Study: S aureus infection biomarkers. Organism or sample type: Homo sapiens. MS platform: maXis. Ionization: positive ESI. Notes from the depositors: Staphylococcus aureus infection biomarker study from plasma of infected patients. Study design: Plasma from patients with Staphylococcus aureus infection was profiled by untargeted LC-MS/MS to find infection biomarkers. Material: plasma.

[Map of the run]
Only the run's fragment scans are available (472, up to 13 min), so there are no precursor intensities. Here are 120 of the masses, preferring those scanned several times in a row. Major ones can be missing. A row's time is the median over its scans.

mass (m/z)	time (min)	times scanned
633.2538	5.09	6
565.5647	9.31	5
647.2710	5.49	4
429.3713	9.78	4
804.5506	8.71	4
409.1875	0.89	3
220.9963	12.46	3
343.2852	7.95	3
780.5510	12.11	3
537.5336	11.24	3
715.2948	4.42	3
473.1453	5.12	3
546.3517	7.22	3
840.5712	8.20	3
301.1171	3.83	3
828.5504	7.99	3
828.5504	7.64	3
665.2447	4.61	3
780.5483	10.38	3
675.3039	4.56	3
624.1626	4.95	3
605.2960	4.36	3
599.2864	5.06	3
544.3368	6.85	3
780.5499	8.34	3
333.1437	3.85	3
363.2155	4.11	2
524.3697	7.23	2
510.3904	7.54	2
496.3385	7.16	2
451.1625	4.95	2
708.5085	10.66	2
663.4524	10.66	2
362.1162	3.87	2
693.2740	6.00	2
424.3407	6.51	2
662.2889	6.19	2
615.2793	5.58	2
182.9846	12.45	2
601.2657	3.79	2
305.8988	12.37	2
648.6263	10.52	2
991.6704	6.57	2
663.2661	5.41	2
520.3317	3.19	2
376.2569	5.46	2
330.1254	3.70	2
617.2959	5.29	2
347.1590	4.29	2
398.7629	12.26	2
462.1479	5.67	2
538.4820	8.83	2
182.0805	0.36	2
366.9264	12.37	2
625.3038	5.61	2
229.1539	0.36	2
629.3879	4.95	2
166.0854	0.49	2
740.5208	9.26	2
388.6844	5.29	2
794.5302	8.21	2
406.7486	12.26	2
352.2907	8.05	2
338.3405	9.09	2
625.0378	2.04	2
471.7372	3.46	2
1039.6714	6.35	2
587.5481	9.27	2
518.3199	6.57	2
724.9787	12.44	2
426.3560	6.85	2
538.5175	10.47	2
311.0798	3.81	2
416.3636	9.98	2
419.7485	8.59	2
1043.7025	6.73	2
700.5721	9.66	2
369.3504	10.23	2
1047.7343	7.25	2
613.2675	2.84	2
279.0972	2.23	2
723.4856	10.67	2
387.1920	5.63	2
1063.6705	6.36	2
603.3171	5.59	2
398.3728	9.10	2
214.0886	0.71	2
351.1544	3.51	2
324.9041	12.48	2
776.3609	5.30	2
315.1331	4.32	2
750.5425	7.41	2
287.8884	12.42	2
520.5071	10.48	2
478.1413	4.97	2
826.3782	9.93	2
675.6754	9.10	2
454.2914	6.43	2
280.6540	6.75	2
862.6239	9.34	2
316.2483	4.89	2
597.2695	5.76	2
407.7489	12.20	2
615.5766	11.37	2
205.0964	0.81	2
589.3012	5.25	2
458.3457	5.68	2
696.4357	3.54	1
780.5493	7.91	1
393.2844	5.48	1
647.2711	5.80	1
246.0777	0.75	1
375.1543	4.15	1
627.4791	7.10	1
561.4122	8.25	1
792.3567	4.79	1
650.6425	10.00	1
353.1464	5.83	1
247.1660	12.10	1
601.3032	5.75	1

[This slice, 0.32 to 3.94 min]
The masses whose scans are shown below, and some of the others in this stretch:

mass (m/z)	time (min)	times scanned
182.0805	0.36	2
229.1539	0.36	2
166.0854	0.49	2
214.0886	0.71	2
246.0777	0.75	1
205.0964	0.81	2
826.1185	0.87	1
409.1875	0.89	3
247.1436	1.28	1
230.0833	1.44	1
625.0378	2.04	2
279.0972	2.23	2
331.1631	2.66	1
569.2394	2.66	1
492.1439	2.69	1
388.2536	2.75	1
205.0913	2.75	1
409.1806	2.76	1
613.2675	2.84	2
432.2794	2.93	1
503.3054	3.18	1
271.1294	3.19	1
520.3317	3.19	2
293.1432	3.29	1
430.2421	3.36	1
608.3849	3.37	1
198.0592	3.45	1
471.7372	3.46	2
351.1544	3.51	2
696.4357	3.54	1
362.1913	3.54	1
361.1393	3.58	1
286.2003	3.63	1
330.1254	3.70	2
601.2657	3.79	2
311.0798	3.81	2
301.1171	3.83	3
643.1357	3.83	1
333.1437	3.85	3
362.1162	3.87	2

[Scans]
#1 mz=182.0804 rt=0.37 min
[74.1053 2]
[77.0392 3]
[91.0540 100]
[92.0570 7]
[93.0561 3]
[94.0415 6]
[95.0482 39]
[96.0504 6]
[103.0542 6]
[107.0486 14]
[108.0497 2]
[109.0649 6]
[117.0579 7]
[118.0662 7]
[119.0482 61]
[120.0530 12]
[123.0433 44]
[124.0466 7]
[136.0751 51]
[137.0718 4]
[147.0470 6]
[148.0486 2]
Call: Marker ions: 91.0540 benzyl/tropylium. C9H11NO3, seen as [M+H]+. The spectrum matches Tyrosine, NC(Cc1ccc(O)cc1)C(=O)O (MSI level 2). Belongs to Carboxylic acids and derivatives.

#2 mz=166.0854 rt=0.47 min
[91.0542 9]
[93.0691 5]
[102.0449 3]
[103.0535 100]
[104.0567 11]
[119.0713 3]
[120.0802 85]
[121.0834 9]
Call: Losses: CH2O2 (formic acid (or H2O + CO)) to 120.0802, C2H5NO2 (glycine) to 91.0542. Characteristic ions: 120.0802 phenylalanine immonium, 91.0542 benzyl/tropylium. C9H11NO2, seen as [M+H]+. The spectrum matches Phenylalanine, C(=O)(O)C(N)Cc1ccccc1 (MSI level 2). Belongs to Organic acids and derivatives / Carboxylic acids and derivatives.

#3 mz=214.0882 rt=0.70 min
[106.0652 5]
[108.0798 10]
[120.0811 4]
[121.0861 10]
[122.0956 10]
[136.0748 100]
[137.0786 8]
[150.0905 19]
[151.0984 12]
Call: Assigned ions: 150.0905 C9H12NO+, 136.0748 C8H10NO+, 122.0956 C8H12N+. Likely formula C10H15NO2S ([M+H]+, ion C10H16NO2S+). Confidence 0.97.
Possible structures for C10H15NO2S [M+H]+ (probability): 4-methoxy-3,5-dimethyl-2-(methylsulfinylmethyl)pyridine, COc1c(C)cnc(CS(C)=O)c1C 36%; other 64%

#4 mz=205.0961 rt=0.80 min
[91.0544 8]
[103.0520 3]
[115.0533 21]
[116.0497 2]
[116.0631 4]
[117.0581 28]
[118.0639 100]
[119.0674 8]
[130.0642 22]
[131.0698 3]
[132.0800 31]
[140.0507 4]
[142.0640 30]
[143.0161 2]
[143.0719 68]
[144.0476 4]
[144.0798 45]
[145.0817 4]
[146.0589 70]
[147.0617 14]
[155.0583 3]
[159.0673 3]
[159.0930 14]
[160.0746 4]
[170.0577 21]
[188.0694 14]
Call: Neutral formula C11H12N2O2 ([M+H]+); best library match Tryptophan, SMILES c1ccc2[nH]cc(CC(N)C(=O)O)c2c1. Compound class: Organoheterocyclic compounds > Indoles and derivatives.

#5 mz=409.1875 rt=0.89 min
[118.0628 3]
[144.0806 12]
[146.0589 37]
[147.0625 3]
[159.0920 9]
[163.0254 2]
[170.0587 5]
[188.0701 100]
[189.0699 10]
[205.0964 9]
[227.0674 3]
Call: Fragment formulas: 205.0964 C11H13N2O2+, 189.0699 C15H9+, 188.0701 C11H10NO2+, 170.0587 C11H8NO+, 146.0589 C9H8NO+, 144.0806 C10H10N+. Composition C22H25N4O4+; not identified further. Confidence 0.99. Likely class: Indoles and derivatives.

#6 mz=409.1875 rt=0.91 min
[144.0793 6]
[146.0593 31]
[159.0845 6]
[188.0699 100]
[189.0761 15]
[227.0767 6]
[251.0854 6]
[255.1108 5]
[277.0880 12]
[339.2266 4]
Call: Composition C22H25N4O4+; not identified further. Confidence 0.99. Likely class: Indoles and derivatives.

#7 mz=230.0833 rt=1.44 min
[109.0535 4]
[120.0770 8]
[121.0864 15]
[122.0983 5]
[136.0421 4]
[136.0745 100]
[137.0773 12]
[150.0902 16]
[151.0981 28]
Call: Peaks explained: 150.0902 C9H12NO+, 136.0745 C8H10NO+, 136.0421 C4H10NO2S+. Likely formula C10H15NO3S ([M+H]+, ion C10H16NO3S+). Confidence 0.99. Likely class: Pyridines and derivatives.

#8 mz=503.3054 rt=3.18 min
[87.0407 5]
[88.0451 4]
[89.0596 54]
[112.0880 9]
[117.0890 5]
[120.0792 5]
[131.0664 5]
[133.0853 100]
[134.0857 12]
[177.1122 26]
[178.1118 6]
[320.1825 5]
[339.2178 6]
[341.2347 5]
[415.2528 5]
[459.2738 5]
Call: Likely undecaethylene glycol, OCCOCCOCCOCCOCCOCCOCCOCCOCCOCCOCCO (C22H46O12, [M+H]+). This scan alone may not settle the call. Confidence 0.80.
Possible structures for C22H46O12 [M+H]+ (probability): undecaethylene glycol, OCCOCCOCCOCCOCCOCCOCCOCCOCCOCCOCCO 80%; other 20%

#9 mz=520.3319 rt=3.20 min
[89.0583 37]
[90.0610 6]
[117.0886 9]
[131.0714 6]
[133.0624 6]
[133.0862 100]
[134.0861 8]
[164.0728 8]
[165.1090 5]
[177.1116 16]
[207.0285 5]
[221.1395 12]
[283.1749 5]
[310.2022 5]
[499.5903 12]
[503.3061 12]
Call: Appears at about the same time as scan 8, and together they fit one molecule, C22H46O12, as [M+H]+ there and [M+NH4]+ here. Likely undecaethylene glycol, OCCOCCOCCOCCOCCOCCOCCOCCOCCOCCOCCO (C22H46O12, [M+NH4]+). Confidence 0.90. Likely class: Organooxygen compounds. This scan alone may not settle the call.
Possible structures for C22H46O12 [M+NH4]+ (probability): undecaethylene glycol, OCCOCCOCCOCCOCCOCCOCCOCCOCCOCCOCCO 90%; other 10%

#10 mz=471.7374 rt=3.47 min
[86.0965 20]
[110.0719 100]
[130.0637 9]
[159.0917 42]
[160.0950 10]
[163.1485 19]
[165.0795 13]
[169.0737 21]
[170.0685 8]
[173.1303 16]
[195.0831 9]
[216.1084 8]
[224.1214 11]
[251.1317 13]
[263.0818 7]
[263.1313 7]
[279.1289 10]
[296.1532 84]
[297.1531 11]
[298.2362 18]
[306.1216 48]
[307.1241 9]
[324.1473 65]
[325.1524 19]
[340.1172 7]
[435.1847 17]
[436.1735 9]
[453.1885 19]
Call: Low-mass fragments fit 130.0637 C9H8N+, 86.0965 C5H12N+. Often a marker: 86.0965 (leucine or isoleucine immonium); isomers are possible. Formula: undetermined. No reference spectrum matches.

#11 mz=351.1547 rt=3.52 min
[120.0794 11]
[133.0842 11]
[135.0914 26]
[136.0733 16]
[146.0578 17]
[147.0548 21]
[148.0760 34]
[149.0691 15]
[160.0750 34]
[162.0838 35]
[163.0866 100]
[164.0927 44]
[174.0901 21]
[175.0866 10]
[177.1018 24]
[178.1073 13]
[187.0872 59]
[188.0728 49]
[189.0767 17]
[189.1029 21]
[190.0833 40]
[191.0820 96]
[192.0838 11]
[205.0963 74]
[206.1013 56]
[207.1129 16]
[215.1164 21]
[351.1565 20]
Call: Precursor loses C6H10O4 to 205.0963, C6H10O5 to 189.1029, C8H13NO5 to 148.0760. Low-mass fragments fit 135.0914 C8H11N2+, 120.0794 C8H10N+. Formula: undetermined. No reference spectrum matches.

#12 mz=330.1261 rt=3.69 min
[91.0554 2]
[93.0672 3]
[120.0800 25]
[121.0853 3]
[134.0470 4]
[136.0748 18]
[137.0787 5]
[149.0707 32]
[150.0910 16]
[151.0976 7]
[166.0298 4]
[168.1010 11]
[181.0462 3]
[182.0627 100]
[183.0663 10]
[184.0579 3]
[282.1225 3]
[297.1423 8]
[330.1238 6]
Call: Peaks explained: 182.0627 C9H12NOS+, 149.0707 C8H9N2O+, 136.0748 C8H10NO+, 120.0800 C8H10N+. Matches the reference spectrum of Ufiprazole. Formula C17H19N3O2S, ion [M+H]+, structure COc1ccc2[nH]c(SCc3ncc(C)c(OC)c3C)nc2c1. Class: Organoheterocyclic compounds > Benzimidazoles.

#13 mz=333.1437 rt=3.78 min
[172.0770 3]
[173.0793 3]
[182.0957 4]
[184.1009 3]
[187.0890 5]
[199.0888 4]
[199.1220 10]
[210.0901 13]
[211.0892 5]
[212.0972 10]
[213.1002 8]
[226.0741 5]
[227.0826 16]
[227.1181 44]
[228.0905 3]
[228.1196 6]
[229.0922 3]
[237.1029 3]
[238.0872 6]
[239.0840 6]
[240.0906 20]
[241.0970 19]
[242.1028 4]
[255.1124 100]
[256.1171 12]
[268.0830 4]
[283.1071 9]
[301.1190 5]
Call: Ion formula probably C17H21N2O5+. This ion alone may not settle the call. Confidence 0.66.

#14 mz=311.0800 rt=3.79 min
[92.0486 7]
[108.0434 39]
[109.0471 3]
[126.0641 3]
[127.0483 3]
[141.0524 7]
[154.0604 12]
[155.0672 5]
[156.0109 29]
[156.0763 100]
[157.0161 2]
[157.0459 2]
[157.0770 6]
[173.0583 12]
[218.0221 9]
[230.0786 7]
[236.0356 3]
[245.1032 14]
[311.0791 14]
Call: Likely Sulfadimethoxine, COc1cc(NS(=O)(=O)c2ccc(N)cc2)nc(OC)n1 (C12H14N4O4S, [M+H]+). Confidence 0.78. Likely class: Benzene and substituted derivatives.
Possible structures for C12H14N4O4S [M+H]+ (probability): Sulfadimethoxine, COc1cc(NS(=O)(=O)c2ccc(N)cc2)nc(OC)n1 78%; sulphamoprine, COc1cc(OC)nc(NS(=O)(=O)c2ccc(N)cc2)n1 9%; Sulfadoxine, COc1ncnc(NS(=O)(=O)c2ccc(N)cc2)c1OC 5%; other 8%

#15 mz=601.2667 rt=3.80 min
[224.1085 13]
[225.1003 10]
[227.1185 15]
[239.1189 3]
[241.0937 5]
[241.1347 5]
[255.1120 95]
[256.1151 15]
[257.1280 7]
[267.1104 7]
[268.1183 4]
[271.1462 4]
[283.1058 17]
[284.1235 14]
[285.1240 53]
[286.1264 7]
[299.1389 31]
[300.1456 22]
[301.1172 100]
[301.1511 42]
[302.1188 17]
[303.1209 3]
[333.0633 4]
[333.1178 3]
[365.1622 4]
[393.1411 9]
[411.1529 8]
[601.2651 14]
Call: Likely formula C33H36N4O7 ([M+H]+, ion C33H37N4O7+). Confidence 0.97.

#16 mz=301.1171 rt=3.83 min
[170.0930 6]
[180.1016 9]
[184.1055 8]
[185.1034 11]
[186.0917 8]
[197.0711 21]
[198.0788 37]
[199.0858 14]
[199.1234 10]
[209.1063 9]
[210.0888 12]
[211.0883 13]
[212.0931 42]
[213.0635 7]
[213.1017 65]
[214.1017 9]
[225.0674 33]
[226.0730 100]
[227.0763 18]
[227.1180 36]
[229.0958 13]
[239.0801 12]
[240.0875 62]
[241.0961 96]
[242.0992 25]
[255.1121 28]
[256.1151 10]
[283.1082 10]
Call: Precursor loses CH2O2 to 255.1121, C2H4O2 to 241.0961. Assigned ions: 241.0961 C14H13N2O2+, 213.1017 C13H13N2O+. Likely formula C16H16N2O4 ([M+H]+, ion C16H17N2O4+). Confidence 0.77.

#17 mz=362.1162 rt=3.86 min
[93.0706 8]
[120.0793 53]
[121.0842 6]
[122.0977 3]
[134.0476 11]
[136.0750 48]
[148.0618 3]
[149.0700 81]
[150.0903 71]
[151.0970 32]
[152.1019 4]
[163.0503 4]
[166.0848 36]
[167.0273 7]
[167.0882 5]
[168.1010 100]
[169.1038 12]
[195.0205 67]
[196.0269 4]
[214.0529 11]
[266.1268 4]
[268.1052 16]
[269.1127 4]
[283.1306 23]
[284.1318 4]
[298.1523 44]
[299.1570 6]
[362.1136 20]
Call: Fragment formulas: 168.1010 C9H14NO2+, 150.0903 C9H12NO+, 149.0700 C8H9N2O+. Level 3: C17H19N3O4S | [M+H]+ | Omeprazole sulfone or isomer | COc1ccc2[nH]c(S(=O)(=O)Cc3ncc(C)c(OC)c3C)nc2c1. Belongs to Benzimidazoles.

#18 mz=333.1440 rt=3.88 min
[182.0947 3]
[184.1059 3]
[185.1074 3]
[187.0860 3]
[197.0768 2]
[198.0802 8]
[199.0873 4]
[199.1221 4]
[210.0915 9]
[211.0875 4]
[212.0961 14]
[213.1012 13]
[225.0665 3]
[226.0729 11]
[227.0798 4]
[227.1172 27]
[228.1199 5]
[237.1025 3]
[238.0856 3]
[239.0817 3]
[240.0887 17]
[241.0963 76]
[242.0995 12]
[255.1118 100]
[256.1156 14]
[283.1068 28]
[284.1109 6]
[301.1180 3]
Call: Likely formula C17H20N2O5 ([M+H]+, ion C17H21N2O5+). Confidence 0.92.

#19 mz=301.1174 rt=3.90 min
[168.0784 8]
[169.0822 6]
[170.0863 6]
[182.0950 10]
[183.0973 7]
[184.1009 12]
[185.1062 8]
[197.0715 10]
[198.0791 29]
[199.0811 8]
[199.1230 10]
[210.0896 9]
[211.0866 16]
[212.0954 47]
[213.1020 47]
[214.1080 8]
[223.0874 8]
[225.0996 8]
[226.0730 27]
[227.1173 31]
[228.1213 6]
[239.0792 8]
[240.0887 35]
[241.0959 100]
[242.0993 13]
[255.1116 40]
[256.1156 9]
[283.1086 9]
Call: Precursor loses CH2O2 to 255.1116, C2H4O2 to 241.0959, C2H2O3 to 227.1173. Assigned ions: 241.0959 C14H13N2O2+, 213.1020 C13H13N2O+. Likely formula C16H16N2O4 ([M+H]+, ion C16H17N2O4+). Confidence 0.76.

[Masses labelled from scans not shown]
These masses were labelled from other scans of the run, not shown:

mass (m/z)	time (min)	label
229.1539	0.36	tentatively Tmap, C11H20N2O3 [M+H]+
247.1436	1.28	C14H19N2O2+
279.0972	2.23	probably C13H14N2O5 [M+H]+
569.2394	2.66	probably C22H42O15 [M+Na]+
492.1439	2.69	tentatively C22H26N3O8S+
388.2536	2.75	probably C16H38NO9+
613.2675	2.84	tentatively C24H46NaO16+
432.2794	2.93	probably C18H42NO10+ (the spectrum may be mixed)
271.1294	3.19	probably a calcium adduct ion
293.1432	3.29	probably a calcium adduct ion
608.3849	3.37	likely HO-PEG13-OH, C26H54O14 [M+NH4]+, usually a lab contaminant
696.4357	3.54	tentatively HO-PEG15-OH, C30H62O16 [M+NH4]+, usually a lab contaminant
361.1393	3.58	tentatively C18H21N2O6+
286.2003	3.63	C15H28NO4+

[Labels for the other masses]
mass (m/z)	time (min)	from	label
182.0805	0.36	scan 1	putatively Tyrosine, C9H11NO3 [M+H]+
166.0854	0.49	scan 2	putatively Phenylalanine, C9H11NO2 [M+H]+
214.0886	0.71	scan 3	probably C10H15NO2S [M+H]+
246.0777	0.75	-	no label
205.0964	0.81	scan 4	putatively Tryptophan, C11H12N2O2 [M+H]+
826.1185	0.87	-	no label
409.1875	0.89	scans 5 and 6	C22H25N4O4+
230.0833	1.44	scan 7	probably C10H15NO3S [M+H]+
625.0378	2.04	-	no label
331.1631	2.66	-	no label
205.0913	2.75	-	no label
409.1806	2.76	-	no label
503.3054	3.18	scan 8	likely undecaethylene glycol, C22H46O12 [M+H]+, usually a lab contaminant
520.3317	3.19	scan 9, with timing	probably [M+NH4]+ of the molecule that gives 503.3054 (likely undecaethylene glycol), usually a lab contaminant
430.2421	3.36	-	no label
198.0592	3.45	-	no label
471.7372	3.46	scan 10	no label
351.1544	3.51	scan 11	no label
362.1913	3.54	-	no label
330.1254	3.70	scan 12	putatively Ufiprazole, C17H19N3O2S [M+H]+
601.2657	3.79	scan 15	probably C33H36N4O7 [M+H]+
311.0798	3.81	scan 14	likely Sulfadimethoxine, C12H14N4O4S [M+H]+, often an added standard
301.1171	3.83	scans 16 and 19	probably C16H16N2O4 [M+H]+
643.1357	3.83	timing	probably [2M+Na]+ of the molecule that gives 311.0798 (likely Sulfadimethoxine), often an added standard
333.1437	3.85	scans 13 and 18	probably C17H20N2O5 [M+H]+
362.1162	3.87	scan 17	tentatively Omeprazole sulfone or an isomer, C17H19N3O4S [M+H]+

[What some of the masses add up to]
- At 3.18 min, 2 masses probably come from one molecule, likely undecaethylene glycol (C22H46O12), usually a lab contaminant: 503.3054 [M+H]+ and 520.3317 [M+NH4]+.
- At 3.81 min, 2 masses probably come from one molecule, likely Sulfadimethoxine (C12H14N4O4S), often an added standard: 311.0798 [M+H]+ and 643.1357 [2M+Na]+.